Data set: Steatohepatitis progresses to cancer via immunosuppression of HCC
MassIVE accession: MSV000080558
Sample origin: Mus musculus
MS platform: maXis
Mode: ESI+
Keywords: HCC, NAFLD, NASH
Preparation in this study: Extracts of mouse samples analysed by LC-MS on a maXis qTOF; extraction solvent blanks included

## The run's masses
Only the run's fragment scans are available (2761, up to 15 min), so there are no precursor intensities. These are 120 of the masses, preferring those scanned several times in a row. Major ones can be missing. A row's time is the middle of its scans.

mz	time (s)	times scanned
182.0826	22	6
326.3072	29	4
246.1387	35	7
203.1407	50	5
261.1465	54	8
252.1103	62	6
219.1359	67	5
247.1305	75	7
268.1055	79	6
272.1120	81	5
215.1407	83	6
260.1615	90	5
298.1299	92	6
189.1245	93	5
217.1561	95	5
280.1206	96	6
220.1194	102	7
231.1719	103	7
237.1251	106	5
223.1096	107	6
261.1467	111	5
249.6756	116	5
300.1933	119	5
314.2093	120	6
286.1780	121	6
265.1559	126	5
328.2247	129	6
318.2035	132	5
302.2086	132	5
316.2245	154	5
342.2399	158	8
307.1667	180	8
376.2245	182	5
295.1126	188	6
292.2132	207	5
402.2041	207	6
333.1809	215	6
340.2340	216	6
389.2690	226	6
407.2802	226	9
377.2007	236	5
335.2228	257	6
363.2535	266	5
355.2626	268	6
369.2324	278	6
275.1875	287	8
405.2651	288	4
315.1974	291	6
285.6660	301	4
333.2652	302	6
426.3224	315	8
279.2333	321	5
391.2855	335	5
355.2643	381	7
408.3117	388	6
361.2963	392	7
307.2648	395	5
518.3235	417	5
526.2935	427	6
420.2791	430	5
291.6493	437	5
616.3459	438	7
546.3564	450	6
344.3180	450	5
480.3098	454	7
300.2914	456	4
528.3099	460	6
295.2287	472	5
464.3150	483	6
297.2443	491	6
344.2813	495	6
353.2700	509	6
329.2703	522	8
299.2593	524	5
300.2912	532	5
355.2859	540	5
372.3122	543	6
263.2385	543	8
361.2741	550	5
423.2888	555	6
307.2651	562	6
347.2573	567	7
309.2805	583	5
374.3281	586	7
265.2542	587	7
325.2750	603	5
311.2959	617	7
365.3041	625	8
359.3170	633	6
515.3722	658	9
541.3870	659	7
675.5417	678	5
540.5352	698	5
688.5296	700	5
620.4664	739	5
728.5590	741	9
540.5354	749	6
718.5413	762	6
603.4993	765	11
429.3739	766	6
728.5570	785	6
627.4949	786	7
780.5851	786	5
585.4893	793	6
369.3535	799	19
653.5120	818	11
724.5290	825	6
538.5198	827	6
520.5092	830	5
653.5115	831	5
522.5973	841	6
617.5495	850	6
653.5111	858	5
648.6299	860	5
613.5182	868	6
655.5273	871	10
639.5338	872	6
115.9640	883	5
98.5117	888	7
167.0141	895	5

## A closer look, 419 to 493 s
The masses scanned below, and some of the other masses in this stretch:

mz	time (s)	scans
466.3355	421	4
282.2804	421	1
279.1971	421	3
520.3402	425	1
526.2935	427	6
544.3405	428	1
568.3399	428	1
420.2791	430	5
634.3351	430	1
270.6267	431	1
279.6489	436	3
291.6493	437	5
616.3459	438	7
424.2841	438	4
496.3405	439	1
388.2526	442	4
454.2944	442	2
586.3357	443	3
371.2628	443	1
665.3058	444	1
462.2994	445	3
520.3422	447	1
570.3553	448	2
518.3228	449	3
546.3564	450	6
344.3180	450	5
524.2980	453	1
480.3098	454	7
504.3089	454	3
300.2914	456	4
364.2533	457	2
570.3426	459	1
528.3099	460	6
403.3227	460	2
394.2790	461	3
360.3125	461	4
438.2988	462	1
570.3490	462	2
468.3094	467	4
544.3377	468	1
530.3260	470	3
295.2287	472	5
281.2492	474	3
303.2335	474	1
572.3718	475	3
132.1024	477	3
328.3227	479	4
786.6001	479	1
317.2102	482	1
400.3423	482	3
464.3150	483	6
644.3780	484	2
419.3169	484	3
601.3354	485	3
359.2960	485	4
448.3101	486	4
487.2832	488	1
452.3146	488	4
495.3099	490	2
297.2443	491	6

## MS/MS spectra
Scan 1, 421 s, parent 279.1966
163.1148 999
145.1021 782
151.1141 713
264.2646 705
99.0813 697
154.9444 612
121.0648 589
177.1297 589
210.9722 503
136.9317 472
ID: Small ions: 145.1021 C11H13+.

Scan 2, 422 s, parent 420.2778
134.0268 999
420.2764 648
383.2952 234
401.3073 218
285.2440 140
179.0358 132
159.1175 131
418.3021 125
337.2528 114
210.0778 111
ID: C21H42NO5S+; most likely C21H41NO5S as [M+H]+. No structure assigned. This scan alone may not settle the call. (p = 0.70).
Peaks: 134.0268: C4H8NO2S+ | 159.1175: C12H15+ | 285.2440: C17H33O3+ | 420.2764: precursor
Possible structures for C21H41NO5S [M+H]+ (probability): CCCCCCCCCCCCCC(=O)OCC(O)CSCC(NC)C(=O)O (in silico) 0.10 | not listed 0.90

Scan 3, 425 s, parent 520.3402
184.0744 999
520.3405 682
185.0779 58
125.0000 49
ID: Probably LPC 18:2, C26H50NO7P, as [M+H]+. (p = 0.84).
Peaks: 125.0000: C2H6O4P+ | 184.0744: C5H15NO4P+ | 520.3405: precursor

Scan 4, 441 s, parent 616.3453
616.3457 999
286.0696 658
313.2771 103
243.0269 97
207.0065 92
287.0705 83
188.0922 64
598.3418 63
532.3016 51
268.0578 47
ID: C27H55NO12P+; most likely C27H54NO12P as [M+H]+. No structure assigned. (p = 0.90).
Peaks: 188.0922: C8H14NO4+ | 207.0065: C6H8O6P+ | 243.0269: C6H12O8P+ | 268.0578: C8H15NO7P+ | 286.0696: C8H17NO8P+ | 598.3418: C27H53NO11P+ | 616.3457: precursor

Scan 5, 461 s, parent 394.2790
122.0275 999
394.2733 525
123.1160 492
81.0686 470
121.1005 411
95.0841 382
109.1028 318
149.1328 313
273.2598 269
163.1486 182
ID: Small ions: 163.1486 C12H19+, 149.1328 C11H17+, 109.1028 C8H13+.

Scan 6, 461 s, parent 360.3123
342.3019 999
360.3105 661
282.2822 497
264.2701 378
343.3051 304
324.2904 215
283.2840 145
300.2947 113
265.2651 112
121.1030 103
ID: Ion formula C20H42NO4+; adduct and structure open. This scan alone may not settle the call. (p = 0.95).
Peaks: 264.2701: C18H34N+ | 282.2822: C18H36NO+ | 324.2904: C20H38NO2+ | 342.3019: C20H40NO3+ | 360.3105: precursor

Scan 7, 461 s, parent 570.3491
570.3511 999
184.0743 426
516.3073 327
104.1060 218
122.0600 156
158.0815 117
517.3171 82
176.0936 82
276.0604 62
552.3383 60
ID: Precursor loses H2O to 552.3383.

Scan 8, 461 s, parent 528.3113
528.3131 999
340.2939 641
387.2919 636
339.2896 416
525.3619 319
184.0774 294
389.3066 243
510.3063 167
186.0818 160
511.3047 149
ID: Ion formula probably C27H47NO7P+. (p = 0.70). Class: Glycerophospholipids.
Peaks: 184.0774: C12H10NO+ | 339.2896: C21H39O3+ | 387.2919: C25H39O3+ | 389.3066: C25H41O3+ | 511.3047: C27H46NO6P+• | 528.3131: precursor

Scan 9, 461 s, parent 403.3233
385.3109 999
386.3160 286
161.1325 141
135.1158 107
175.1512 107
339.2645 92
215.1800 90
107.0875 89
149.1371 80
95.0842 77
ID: Ion formula C26H43O3+; adduct and structure open. This scan alone may not settle the call. (p = 0.95).
Peaks: 161.1325: C12H17+ | 215.1800: C16H23+ | 385.3109: C26H41O2+
Possible structures (probability): CCOC(=O)CCC(C)C1CCC2C3CCC4CC(O)CCC4(C)C3CC(O)C12C as [M+H-H2O]+ 0.17 | CCOC(=O)CCC(C)C1CCC2C3CCC4=CC(O)CCC4(C)C3CCC12C as [M+H]+ 0.04 | not listed 0.79

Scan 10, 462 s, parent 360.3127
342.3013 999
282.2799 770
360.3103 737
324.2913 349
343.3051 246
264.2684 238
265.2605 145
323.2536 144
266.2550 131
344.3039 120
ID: C20H42NO4+; most likely C20H41NO4 as [M+H]+. No structure assigned. (p = 0.72).
Peaks: 264.2684: C18H34N+ | 282.2799: C18H36NO+ | 324.2913: C20H38NO2+ | 342.3013: C20H40NO3+ | 360.3103: precursor

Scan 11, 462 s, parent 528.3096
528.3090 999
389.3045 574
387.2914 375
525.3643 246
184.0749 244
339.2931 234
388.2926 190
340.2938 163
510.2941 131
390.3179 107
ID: Ion formula probably C27H47NO7P+. (p = 0.58). Class: Glycerophospholipids.
Peaks: 387.2914: C25H39O3+ | 389.3045: C25H41O3+ | 528.3090: precursor

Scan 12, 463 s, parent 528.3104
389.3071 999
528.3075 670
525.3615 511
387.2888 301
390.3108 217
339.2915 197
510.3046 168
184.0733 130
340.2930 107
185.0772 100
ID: Ion formula probably C27H47NO7P+. This scan alone may not settle the call. (p = 0.81).
Peaks: 184.0733: C5H15NO4P+ | 339.2915: C21H39O3+ | 387.2888: C25H39O3+ | 389.3071: C25H41O3+ | 528.3075: precursor

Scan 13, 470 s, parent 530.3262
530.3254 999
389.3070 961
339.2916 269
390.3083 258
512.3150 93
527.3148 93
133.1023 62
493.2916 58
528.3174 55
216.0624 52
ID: LPE 22:4, C27H48NO7P, [M+H]+; lysophosphatidylethanolamine by its class-specific fragments. Double-bond position and branching are not determined.
Peaks: 133.1023: C10H13+ | 216.0624: C5H15NO6P+ | 339.2916: C21H39O3+ | 389.3070: C25H41O3+ | 512.3150: C27H47NO6P+ | 530.3254: precursor

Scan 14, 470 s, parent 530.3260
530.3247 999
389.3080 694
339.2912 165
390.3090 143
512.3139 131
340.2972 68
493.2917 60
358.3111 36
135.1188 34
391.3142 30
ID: Fragments are those of a lysophosphatidylethanolamine. Mass fits LPE 22:4, C27H48NO7P, as [M+H]+. Double-bond position and branching are not determined.
Peaks: 339.2912: C21H39O3+ | 358.3111: C24H40NO+ | 389.3080: C25H41O3+ | 512.3139: C27H47NO6P+ | 530.3247: precursor

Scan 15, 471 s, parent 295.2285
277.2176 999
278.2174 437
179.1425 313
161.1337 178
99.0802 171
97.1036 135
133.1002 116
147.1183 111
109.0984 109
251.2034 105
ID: Ion formula C18H31O3+; adduct and structure open. (p = 1.00).
Peaks: 99.0802: C6H11O+ | 147.1183: C11H15+ | 161.1337: C12H17+ | 179.1425: C12H19O+ | 251.2034: C16H27O2+ | 277.2176: C18H29O2+

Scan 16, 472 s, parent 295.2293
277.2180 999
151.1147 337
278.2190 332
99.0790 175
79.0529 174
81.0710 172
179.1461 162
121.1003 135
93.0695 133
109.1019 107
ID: Ion formula C18H31O3+; adduct and structure open. (p = 0.98).
Peaks: 81.0710: C6H9+ | 93.0695: C7H9+ | 109.1019: C8H13+ | 121.1003: C9H13+ | 277.2180: C18H29O2+

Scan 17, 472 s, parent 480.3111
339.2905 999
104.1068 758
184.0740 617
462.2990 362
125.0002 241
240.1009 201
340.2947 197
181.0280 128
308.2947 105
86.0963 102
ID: Ion formula C23H47NO7P+; adduct and structure open. (p = 1.00). Class: Glycerophospholipids.
Peaks: 86.0963: C5H12N+ | 104.1068: C5H14NO+ | 125.0002: C2H6O4P+ | 184.0740: C5H15NO4P+ | 308.2947: C20H38NO+ | 339.2905: C21H39O3+ | 462.2990: C23H45NO6P+

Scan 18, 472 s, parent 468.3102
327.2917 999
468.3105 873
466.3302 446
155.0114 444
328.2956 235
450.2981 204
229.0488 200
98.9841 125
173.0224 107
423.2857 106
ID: Lipid: LPE 17:0 (C22H46NO7P, [M+H]+). The spectrum gives chain length, not branching or attachment site.
Peaks: 98.9841: H4O4P+ | 155.0114: C3H8O5P+ | 173.0224: C3H10O6P+ | 327.2917: C20H39O3+ | 423.2857: C21H44O6P+ | 450.2981: C22H45NO6P+ | 468.3105: precursor

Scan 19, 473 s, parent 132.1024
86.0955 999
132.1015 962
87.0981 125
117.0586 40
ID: C6H14NO2+; most likely C6H13NO2 as [M+H]+. No structure assigned. (p = 0.98). Class: Carboxylic acids and derivatives.
Peaks: 86.0955: C5H12N+ | 132.1015: precursor

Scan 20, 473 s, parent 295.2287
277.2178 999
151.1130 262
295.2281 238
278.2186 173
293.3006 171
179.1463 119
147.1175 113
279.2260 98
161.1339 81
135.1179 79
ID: C18H31O3+; most likely C18H30O3 as [M+H]+. No structure assigned. (p = 0.90).
Peaks: 135.1179: C10H15+ | 147.1175: C11H15+ | 151.1130: C10H15O+ | 161.1339: C12H17+ | 277.2178: C18H29O2+ | 295.2281: precursor

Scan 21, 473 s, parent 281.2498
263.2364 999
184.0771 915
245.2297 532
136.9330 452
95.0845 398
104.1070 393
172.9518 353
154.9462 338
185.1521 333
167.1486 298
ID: Precursor loses 2 H2O to 245.2297.

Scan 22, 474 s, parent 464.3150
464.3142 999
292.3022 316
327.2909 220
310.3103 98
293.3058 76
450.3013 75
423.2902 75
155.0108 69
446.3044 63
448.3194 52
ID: A weak lead: LPE O-18:2, C23H46NO6P, [M+H]+. (p = 0.55).
Peaks: 155.0108: C3H8O5P+ | 292.3022: C20H38N+ | 310.3103: C20H40NO+ | 327.2909: C20H39O3+ | 423.2902: C21H44O6P+ | 446.3044: C23H45NO5P+ | 450.3013: C22H45NO6P+ | 464.3142: precursor

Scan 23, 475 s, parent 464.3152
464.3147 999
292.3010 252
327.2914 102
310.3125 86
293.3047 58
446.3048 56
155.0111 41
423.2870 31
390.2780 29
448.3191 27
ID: A weak lead: LPE O-18:2, C23H46NO6P, [M+H]+. (p = 0.56).
Peaks: 155.0111: C3H8O5P+ | 292.3010: C20H38N+ | 310.3125: C20H40NO+ | 327.2914: C20H39O3+ | 390.2780: C20H41NO4P+ | 423.2870: C21H44O6P+ | 446.3048: C23H45NO5P+ | 464.3147: precursor

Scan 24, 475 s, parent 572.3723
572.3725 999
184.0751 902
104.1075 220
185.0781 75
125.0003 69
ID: Fragments are those of a lysophosphatidylcholine. Mass fits LPC 22:4, C30H54NO7P, as [M+H]+. The chain is known only by its carbons and double bonds.
Peaks: 104.1075: C5H14NO+ | 125.0003: C2H6O4P+ | 572.3725: precursor

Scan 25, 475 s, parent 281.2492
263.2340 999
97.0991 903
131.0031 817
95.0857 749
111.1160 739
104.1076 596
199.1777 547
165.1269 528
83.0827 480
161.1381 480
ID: Ion formula C18H33O2+; adduct and structure open. Much of the strong signal is not assigned to this ion.

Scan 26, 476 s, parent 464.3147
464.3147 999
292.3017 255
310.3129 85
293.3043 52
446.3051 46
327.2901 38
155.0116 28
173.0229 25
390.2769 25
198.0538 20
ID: C23H47NO6P+; most likely C23H46NO6P as [M+H]+. No structure assigned. (p = 0.96). Class: Glycerophospholipids.
Peaks: 155.0116: C3H8O5P+ | 198.0538: C5H13NO5P+ | 292.3017: C20H38N+ | 310.3129: C20H40NO+ | 327.2901: C20H39O3+ | 390.2769: C20H41NO4P+ | 446.3051: C23H45NO5P+ | 464.3147: precursor
Possible structures for C23H46NO6P [M+H]+ (probability): CCCCCC=CCC=CCCCCCCCCNCCOP(=O)(O)OCC(O)CO (in silico) 0.14 | not listed 0.86

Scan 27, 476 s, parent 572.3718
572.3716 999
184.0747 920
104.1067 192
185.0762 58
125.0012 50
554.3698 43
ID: LPC 22:4, C30H54NO7P, [M+H]+; lysophosphatidylcholine by its class-specific fragments. Double-bond position and branching are not determined.
Peaks: 104.1067: C5H14NO+ | 125.0012: C2H6O4P+ | 184.0747: C5H15NO4P+ | 572.3716: precursor

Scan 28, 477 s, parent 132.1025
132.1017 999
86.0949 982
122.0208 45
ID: Ion formula C6H14NO2+; adduct and structure open.

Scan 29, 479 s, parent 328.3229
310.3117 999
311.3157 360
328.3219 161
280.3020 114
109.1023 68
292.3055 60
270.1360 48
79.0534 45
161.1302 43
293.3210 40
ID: C20H42NO2+; most likely C20H41NO2 as [M+H]+. No structure assigned. (p = 0.81).
Peaks: 79.0534: C6H7+ | 109.1023: C8H13+ | 280.3020: C19H38N+ | 310.3117: C20H40NO+ | 328.3219: precursor

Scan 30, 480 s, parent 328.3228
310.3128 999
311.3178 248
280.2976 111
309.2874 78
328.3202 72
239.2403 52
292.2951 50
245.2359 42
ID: C20H42NO2+; most likely C20H41NO2 as [M+H]+. No structure assigned. (p = 0.85).
Peaks: 310.3128: C20H40NO+ | 328.3202: precursor

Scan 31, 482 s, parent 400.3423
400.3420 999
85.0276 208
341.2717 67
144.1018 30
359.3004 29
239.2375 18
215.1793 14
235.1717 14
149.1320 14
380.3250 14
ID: CAR 16:0, C23H45NO4, [M+H]+; acylcarnitine by its class-specific fragments. The spectrum gives chain length, not branching or attachment site.
Peaks: 85.0276: C4H5O2+ | 144.1018: C7H14NO2+ | 149.1320: C11H17+ | 215.1793: C16H23+ | 239.2375: C16H31O+ | 341.2717: C20H37O4+ | 400.3420: precursor

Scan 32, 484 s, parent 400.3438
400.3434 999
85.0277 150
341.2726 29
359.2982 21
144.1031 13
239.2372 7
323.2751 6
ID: CAR 16:0, C23H45NO4, [M+H]+; acylcarnitine by its class-specific fragments. Branching and the place of the chain on the backbone are not determined.
Peaks: 85.0277: C4H5O2+ | 144.1031: C7H14NO2+ | 239.2372: C16H31O+ | 400.3434: precursor

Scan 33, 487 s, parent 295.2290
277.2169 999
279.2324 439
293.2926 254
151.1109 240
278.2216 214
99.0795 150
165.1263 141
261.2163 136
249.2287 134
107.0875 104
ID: C18H31O3+; most likely C18H30O3 as [M+H]+. No structure assigned.

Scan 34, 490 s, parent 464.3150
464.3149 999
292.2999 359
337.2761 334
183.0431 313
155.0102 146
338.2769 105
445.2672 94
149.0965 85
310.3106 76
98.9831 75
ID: A weak lead: CAR 18:1, C25H47NO4, [M+K]+. This ion alone may not settle the call. (p = 0.54).
Peaks: 149.0965: C10H13O+ | 155.0102: C5H8KO3+ | 183.0431: C7H12KO3+ | 292.2999: C20H38N+ | 310.3106: C20H40NO+ | 337.2761: C21H37O3+ | 464.3149: precursor

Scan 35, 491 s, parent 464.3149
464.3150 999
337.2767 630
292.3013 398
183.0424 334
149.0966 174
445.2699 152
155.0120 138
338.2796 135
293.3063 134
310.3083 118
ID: A weak lead: LPE O-18:2, C23H46NO6P, [M+H]+. This scan alone may not settle the call. (p = 0.53).
Peaks: 149.0966: C10H13O+ | 155.0120: C3H8O5P+ | 183.0424: C5H12O5P+ | 292.3013: C20H38N+ | 337.2767: C21H37O3+ | 464.3150: precursor

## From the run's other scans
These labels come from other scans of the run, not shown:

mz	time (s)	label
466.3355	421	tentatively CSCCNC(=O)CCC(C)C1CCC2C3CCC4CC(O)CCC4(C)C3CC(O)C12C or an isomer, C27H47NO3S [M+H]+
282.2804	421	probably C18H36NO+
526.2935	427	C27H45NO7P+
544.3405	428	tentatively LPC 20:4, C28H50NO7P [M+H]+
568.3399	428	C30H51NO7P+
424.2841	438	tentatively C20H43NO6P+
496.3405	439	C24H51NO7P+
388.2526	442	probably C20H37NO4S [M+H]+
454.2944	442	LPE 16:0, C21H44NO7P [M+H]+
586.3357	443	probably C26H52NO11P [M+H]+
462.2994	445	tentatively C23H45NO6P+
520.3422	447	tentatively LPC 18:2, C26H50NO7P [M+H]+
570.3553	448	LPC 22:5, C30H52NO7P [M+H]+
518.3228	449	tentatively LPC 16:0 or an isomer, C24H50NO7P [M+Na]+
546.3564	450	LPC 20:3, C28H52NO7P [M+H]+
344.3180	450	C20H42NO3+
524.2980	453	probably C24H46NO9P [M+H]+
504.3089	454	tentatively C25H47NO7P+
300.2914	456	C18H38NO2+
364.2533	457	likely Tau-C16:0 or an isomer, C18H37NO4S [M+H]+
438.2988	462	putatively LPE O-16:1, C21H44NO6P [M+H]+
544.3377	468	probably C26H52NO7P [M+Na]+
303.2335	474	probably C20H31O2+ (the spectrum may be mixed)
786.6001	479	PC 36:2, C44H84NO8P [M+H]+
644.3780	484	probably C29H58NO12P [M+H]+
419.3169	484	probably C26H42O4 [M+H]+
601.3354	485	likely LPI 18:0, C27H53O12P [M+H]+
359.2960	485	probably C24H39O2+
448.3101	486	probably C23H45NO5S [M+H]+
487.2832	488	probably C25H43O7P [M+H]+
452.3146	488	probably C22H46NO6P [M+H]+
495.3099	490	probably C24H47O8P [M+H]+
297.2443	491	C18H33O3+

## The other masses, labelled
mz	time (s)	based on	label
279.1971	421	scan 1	unlabelled
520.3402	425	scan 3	likely LPC 18:2, C26H50NO7P [M+H]+
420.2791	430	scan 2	probably C21H41NO5S [M+H]+
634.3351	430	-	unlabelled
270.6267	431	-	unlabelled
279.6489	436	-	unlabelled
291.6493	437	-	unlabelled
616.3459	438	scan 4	probably C27H54NO12P [M+H]+
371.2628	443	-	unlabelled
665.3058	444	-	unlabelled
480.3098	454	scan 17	C23H47NO7P+
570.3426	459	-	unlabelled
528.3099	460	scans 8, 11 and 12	tentatively C27H47NO7P+
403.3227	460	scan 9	probably C26H43O3+
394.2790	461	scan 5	unlabelled
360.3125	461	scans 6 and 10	probably C20H41NO4 [M+H]+
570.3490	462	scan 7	unlabelled
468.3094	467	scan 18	LPE 17:0, C22H46NO7P [M+H]+
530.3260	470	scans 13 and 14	LPE 22:4, C27H48NO7P [M+H]+
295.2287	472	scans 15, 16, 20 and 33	probably C18H30O3 [M+H]+
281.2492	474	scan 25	probably C18H33O2+ (the spectrum may be mixed)
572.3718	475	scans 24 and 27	LPC 22:4, C30H54NO7P [M+H]+
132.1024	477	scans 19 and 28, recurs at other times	probably C6H13NO2 [M+H]+ (perhaps background, or a peak's tail)
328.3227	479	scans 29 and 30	probably C20H41NO2 [M+H]+
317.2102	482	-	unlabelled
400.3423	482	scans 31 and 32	CAR 16:0, C23H45NO4 [M+H]+
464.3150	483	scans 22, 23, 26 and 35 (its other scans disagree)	tentatively LPE O-18:2, C23H46NO6P [M+H]+